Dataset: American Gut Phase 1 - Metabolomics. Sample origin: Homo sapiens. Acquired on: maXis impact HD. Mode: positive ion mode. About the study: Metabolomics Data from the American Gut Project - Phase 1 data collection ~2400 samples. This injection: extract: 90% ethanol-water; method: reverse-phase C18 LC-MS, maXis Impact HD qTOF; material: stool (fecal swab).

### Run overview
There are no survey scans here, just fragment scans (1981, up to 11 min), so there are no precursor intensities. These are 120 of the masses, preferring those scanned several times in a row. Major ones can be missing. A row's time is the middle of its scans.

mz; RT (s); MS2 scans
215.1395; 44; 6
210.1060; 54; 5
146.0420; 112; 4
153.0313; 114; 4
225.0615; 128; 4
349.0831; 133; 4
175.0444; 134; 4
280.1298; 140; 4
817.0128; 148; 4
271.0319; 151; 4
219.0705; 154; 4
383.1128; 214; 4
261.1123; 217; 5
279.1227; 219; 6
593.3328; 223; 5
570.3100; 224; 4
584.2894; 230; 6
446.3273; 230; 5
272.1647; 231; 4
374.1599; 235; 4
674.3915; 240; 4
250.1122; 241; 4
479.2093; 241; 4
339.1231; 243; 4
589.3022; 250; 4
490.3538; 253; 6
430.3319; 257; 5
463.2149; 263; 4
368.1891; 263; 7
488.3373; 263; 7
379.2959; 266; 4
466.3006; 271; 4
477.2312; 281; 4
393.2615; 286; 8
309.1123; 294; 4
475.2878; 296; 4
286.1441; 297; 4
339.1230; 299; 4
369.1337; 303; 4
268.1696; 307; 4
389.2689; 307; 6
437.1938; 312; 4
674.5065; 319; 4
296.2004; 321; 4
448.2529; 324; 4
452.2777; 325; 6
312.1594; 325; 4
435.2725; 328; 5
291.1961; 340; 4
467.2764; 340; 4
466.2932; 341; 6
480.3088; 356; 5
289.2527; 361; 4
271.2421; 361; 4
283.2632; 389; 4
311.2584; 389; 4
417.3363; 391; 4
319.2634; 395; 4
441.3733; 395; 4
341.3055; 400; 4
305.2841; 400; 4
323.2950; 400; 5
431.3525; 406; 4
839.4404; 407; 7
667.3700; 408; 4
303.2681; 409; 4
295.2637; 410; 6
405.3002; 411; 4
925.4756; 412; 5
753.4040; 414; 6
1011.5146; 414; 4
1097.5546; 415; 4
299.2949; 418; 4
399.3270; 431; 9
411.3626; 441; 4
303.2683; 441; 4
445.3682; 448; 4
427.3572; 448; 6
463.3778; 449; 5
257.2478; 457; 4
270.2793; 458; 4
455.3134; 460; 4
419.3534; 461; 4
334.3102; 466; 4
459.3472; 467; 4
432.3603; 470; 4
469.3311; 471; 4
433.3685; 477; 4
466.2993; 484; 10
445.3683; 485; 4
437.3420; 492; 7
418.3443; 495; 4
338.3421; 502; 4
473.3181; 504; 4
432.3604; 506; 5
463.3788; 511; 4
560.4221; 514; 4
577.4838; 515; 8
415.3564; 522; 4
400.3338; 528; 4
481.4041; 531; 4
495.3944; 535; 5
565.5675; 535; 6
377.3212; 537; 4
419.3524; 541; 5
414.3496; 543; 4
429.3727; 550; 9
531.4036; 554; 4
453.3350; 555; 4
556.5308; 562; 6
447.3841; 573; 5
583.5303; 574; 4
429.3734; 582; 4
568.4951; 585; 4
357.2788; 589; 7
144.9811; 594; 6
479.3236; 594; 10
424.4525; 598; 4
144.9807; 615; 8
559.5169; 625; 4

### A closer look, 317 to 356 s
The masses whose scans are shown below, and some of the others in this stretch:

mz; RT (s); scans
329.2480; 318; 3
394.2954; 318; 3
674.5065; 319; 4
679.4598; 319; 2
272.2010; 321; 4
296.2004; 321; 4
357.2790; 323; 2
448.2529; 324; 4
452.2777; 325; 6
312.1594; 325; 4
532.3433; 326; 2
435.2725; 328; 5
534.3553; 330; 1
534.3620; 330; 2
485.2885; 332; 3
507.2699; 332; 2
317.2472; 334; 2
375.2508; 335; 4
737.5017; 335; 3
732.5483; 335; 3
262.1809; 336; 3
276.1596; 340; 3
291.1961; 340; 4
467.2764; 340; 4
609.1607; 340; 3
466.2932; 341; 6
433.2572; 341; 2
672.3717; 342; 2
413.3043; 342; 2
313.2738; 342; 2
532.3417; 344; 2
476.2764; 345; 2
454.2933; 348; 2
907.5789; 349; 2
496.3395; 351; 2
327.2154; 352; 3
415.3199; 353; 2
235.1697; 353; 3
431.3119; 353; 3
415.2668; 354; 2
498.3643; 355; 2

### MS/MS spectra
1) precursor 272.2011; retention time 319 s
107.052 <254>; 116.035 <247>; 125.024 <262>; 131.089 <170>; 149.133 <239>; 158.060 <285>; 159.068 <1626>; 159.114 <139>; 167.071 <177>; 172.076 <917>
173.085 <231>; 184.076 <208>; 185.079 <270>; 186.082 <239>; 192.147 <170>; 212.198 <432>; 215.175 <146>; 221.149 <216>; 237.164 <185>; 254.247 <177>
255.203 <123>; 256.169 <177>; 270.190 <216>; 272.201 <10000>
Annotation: Tentatively 2-Nonylquinolin-4(1h)-One, CCCCCCCCCc1cc(=O)c2ccccc2[nH]1 (C18H25NO, [M+H]+). Confidence 0.56.
Fragment ions: m/z 149.133 C11H17+; m/z 158.060 C10H8NO+; m/z 159.068 C10H9NO+•; m/z 172.076 C11H10NO+; m/z 237.164 C18H21+ (loss of H2O + NH3); m/z 256.169 C17H22NO+ (loss of CH4); m/z 272.201 precursor
Possible structures for C18H25NO [M+H]+ (probability): 2-Nonylquinolin-4(1h)-One, CCCCCCCCCc1cc(=O)c2ccccc2[nH]1, p=0.56; something else, p=0.44

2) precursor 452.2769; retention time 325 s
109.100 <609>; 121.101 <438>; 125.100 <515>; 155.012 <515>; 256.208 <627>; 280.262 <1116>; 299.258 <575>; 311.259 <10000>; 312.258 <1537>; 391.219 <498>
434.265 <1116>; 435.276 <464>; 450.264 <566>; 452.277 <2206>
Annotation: LPE 16:1, C21H42NO7P, [M+H]+; lysophosphatidylethanolamine by its class-specific fragments.
Fragment ions: m/z 121.101 C9H13+; m/z 280.262 C18H34NO+; m/z 299.258 C18H35O3+; m/z 311.259 C19H35O3+; m/z 434.265 C21H41NO6P+ (loss of H2O); m/z 452.277 precursor

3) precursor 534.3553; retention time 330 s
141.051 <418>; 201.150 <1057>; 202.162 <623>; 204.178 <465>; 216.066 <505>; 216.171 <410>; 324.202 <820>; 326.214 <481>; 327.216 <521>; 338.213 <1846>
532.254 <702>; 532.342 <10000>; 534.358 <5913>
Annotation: Ion formula probably C32H49NNaO4+. This ion alone may not settle the call.

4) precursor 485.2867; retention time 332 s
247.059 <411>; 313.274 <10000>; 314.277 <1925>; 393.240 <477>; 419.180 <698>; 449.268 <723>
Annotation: C22H45O9P, [M+H]+: LPG 16:0 or an isomer (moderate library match).
Fragment ions: m/z 313.274 C19H37O3+; m/z 449.268 C22H42O7P+ (loss of 2 H2O)

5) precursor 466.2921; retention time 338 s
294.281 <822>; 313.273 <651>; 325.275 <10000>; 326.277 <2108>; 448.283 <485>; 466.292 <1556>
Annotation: lysophosphatidylethanolamine; LPE 17:1; C22H44NO7P; [M+H]+.
Fragment ions: m/z 294.281 C19H36NO+; m/z 313.273 C19H37O3+; m/z 325.275 C20H37O3+; m/z 448.283 C22H43NO6P+ (loss of H2O); m/z 466.292 precursor

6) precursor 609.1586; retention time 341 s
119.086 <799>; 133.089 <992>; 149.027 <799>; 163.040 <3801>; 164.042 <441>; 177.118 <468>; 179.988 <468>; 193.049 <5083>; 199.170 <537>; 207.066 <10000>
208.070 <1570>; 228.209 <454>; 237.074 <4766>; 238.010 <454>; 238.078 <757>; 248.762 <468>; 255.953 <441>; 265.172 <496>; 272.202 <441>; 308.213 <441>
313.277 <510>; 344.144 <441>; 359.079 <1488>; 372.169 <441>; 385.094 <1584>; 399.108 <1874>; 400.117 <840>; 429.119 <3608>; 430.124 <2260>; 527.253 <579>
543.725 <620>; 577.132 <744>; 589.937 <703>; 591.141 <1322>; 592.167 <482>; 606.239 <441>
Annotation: Likely formula C31H28O13 ([M+H]+, ion C31H29O13+). Confidence 0.92.
Fragment ions: m/z 119.086 C9H11+; m/z 163.040 C9H7O3+; m/z 193.049 C10H9O4+; m/z 207.066 C11H11O4+; m/z 385.094 C20H17O8+; m/z 399.108 C21H19O8+; m/z 429.119 C22H21O9+; m/z 430.124 C22H22O9+•; m/z 577.132 C30H25O12+ (loss of CH4O)

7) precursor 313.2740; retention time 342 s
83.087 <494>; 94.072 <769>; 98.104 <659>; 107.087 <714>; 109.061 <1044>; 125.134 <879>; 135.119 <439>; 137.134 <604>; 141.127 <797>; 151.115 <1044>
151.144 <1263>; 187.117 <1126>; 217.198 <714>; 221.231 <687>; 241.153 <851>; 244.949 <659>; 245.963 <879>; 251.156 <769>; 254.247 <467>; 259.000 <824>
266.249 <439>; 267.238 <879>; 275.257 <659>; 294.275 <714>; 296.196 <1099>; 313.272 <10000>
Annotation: Ion formula probably C19H37O3+. This scan alone may not settle the call.

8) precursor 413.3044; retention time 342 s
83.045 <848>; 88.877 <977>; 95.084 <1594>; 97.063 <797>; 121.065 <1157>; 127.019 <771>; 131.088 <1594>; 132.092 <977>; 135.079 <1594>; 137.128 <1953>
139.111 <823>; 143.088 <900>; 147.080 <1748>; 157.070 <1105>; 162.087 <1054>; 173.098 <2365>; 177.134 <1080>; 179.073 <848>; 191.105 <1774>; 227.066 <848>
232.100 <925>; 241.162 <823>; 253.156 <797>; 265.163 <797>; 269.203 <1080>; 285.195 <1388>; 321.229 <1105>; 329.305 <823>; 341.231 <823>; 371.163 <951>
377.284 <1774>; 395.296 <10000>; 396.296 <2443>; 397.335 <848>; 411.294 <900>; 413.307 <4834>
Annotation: Composition C27H41O3+; not identified further.

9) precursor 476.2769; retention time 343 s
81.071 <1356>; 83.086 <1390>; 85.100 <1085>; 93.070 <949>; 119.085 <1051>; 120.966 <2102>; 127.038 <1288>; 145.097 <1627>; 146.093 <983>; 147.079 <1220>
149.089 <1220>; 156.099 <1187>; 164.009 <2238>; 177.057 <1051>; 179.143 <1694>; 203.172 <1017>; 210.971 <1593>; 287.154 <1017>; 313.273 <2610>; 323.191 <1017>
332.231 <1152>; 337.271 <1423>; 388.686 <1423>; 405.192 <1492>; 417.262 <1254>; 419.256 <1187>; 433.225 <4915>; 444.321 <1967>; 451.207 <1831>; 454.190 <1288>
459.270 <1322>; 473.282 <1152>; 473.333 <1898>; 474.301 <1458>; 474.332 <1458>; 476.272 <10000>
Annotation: Ion formula probably C21H44NNaO7P+. This scan alone may not settle the call.

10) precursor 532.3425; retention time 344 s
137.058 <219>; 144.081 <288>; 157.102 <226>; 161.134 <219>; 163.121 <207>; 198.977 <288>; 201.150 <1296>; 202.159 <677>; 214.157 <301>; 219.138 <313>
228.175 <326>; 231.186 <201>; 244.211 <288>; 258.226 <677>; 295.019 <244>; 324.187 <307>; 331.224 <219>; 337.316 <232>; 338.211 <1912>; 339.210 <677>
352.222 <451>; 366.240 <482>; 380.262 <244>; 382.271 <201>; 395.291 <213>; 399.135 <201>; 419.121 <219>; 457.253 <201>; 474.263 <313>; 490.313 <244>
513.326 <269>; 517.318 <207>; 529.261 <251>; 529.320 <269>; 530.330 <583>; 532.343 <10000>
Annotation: By mass alone: 157.102 C12H13+, 144.081 C10H10N+.

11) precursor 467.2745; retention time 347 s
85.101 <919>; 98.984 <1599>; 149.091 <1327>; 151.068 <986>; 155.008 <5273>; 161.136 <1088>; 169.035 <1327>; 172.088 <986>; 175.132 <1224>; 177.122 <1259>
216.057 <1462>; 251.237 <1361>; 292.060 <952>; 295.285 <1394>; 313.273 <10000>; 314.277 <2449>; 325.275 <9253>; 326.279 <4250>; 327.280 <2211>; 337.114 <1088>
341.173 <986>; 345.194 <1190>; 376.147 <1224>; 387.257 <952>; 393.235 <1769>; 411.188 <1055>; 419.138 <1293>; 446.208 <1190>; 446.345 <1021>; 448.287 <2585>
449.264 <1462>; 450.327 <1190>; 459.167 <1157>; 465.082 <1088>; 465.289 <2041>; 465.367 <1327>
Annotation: Ion formula probably C22H44O8P+. This scan alone may not settle the call.

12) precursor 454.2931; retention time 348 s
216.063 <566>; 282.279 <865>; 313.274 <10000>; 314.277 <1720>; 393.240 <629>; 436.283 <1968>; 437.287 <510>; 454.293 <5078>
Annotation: LPE 16:0, C21H44NO7P, [M+H]+; lysophosphatidylethanolamine by its class-specific fragments.
Fragment ions: m/z 216.063 C5H15NO6P+; m/z 282.279 C18H36NO+; m/z 313.274 C19H37O3+; m/z 393.240 C19H38O6P+ (loss of C2H7NO); m/z 436.283 C21H43NO6P+ (loss of H2O); m/z 454.293 precursor

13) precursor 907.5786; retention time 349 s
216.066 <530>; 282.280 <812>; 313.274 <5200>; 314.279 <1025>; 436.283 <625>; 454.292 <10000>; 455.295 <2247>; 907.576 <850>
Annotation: Comes out with scan 12, and the two masses fit one molecule, C21H44NO7P, as [M+H]+ there and [2M+H]+ here. So this ion is probably C42H89N2O14P2+.
Fragment ions: m/z 216.066 C12H10NO3+; m/z 282.280 C18H36NO+; m/z 313.274 C19H37O3+; m/z 454.292 C21H45NO7P+; m/z 907.576 precursor

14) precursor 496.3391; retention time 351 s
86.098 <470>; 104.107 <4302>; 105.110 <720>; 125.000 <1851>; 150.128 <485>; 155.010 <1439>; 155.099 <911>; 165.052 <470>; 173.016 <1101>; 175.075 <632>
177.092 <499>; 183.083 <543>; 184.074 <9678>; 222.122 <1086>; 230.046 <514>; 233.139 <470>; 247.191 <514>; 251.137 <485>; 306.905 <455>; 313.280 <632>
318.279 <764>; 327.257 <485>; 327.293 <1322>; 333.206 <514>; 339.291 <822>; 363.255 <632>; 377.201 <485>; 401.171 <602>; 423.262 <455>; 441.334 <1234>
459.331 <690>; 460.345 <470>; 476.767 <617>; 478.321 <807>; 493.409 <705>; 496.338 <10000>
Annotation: LPC 16:0, C24H50NO7P, [M+H]+; lysophosphatidylcholine by its class-specific fragments. Branching and the place of the chain on the backbone are not determined.
Fragment ions: m/z 104.107 C5H14NO+; m/z 125.000 C2H6O4P+; m/z 150.128 C10H16N+; m/z 155.010 C3H8O5P+; m/z 175.075 C11H11O2+; m/z 177.092 C11H13O2+; m/z 184.074 C5H15NO4P+; m/z 247.191 C13H27O4+; m/z 318.279 C21H36NO+; m/z 327.293 C23H37N+•; m/z 339.291 C21H39O3+; m/z 363.255 C22H35O4+; m/z 441.334 C22H50O6P+ (loss of C2HNO); m/z 496.338 precursor

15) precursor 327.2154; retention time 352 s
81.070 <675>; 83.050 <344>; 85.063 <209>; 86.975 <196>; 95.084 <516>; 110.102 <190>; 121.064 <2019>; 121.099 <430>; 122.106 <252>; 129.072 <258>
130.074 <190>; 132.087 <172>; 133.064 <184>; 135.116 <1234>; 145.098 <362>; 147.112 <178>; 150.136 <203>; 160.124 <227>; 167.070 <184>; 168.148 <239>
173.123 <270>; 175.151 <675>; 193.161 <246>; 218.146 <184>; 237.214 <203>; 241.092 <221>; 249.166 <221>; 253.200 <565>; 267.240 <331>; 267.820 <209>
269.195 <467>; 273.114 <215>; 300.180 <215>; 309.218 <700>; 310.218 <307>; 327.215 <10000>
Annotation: Ion formula probably C18H31O5+. The call may need more than this one scan.

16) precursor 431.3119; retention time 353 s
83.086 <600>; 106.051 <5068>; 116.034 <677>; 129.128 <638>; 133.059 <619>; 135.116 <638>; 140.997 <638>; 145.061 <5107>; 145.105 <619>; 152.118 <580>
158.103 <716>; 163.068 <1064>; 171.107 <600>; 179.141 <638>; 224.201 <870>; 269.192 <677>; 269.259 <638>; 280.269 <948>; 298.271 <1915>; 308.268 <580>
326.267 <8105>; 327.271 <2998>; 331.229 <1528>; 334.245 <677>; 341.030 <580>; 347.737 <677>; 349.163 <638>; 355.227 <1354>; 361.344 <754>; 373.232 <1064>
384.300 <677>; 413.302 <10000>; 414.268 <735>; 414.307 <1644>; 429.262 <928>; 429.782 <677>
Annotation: Ion formula probably C22H43N2O6+. This scan alone may not settle the call. Confidence 0.79.
Fragment ions: m/z 83.086 C6H11+; m/z 106.051 C3H8NO3+; m/z 116.034 C4H6NO3+; m/z 129.128 C8H17O+; m/z 145.061 C5H9N2O3+; m/z 224.201 C14H26NO+; m/z 269.192 C19H25O+; m/z 269.259 C16H33N2O+; m/z 373.232 C18H33N2O6+ (loss of C4H10); m/z 413.302 C22H41N2O5+ (loss of H2O)

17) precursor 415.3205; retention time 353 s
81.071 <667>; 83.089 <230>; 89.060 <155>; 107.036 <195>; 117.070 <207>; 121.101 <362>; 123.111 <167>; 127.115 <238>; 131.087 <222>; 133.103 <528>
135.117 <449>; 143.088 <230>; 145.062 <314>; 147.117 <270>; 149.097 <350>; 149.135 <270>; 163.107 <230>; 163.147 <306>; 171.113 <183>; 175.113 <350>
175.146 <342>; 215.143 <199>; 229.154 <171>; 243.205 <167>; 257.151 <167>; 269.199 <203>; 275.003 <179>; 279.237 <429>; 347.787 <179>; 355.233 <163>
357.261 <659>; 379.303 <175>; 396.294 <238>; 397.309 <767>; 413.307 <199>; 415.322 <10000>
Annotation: Composition C27H43O3+; not identified further.

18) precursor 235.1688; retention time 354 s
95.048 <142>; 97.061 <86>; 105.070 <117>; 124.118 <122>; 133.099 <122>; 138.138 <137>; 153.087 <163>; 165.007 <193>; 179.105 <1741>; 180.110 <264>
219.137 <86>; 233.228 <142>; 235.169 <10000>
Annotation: Composition C15H23O2+; not identified further. This scan alone may not settle the call.

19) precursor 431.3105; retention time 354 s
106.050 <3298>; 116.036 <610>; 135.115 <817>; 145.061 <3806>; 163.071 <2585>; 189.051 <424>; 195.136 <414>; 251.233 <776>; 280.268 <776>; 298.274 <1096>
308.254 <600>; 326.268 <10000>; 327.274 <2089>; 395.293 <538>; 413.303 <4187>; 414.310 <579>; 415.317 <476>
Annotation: Likely formula C22H42N2O6 ([M+H]+, ion C22H43N2O6+). Confidence 0.97. Class: Carboxylic acids and derivatives.
Fragment ions: m/z 106.050 C3H8NO3+; m/z 145.061 C5H9N2O3+; m/z 163.071 C5H11N2O4+; m/z 189.051 C6H9N2O5+; m/z 298.274 C18H36NO2+; m/z 326.268 C19H36NO3+; m/z 395.293 C22H39N2O4+ (loss of 2 H2O); m/z 413.303 C22H41N2O5+ (loss of H2O)
Possible structures for C22H42N2O6 [M+H]+ (probability): N-3-hydroxy-13-methyl-hexadecanoyl glycyl-serine, CC(C)CCCCCCCCCCCC(O)CC(=O)NCC(=O)NC(CO)C(=O)O, p=0.46; CCCCCCCCCCCCCCC(O)CC(=O)NCC(=O)NC(CO)C(=O)O (in silico), p=0.04; something else, p=0.50

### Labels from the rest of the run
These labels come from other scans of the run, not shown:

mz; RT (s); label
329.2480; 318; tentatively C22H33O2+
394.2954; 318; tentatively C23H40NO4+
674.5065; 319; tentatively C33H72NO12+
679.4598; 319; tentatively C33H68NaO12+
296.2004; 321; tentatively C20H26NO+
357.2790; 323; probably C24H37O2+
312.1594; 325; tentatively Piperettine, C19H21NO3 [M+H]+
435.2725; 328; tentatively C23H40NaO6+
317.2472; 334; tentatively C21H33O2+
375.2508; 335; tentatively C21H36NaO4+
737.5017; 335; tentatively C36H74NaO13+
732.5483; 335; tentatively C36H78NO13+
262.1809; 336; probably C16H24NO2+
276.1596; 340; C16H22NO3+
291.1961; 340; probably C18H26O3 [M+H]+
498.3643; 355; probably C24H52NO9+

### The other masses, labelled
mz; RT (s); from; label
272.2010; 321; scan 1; tentatively 2-Nonylquinolin-4(1h)-One, C18H25NO [M+H]+
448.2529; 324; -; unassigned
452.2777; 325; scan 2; LPE 16:1, C21H42NO7P [M+H]+
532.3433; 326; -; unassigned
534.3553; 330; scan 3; tentatively C32H49NNaO4+
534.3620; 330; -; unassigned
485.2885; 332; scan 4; tentatively LPG 16:0 or an isomer, C22H45O9P [M+H]+
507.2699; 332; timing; probably [M+Na]+ of the molecule that gives 485.2885 (tentatively LPG 16:0 or an isomer)
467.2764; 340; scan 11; tentatively C22H44O8P+
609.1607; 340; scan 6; probably C31H28O13 [M+H]+
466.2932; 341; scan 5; LPE 17:1, C22H44NO7P [M+H]+
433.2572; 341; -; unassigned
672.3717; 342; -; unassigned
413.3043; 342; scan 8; probably C27H41O3+
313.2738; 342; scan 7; tentatively C19H37O3+
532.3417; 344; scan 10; unassigned
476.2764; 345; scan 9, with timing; probably [M+Na]+ of the molecule that gives 454.2933 (LPE 16:0)
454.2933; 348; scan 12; LPE 16:0, C21H44NO7P [M+H]+
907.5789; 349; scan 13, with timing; probably [2M+H]+ of the molecule that gives 454.2933 (LPE 16:0)
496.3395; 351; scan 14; LPC 16:0, C24H50NO7P [M+H]+
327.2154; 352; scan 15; tentatively C18H31O5+
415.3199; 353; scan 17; probably C27H43O3+
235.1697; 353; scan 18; probably C15H23O2+
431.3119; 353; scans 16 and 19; probably C22H42N2O6 [M+H]+
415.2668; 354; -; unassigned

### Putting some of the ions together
- At 332 s, 2 masses probably come from one molecule, tentatively LPG 16:0 or an isomer (C22H45O9P): 485.2885 [M+H]+ and 507.2699 [M+Na]+.
- At 348 s, 3 masses probably come from one molecule, LPE 16:0 (C21H44NO7P): 454.2933 [M+H]+, 476.2764 [M+Na]+ and 907.5789 [2M+H]+.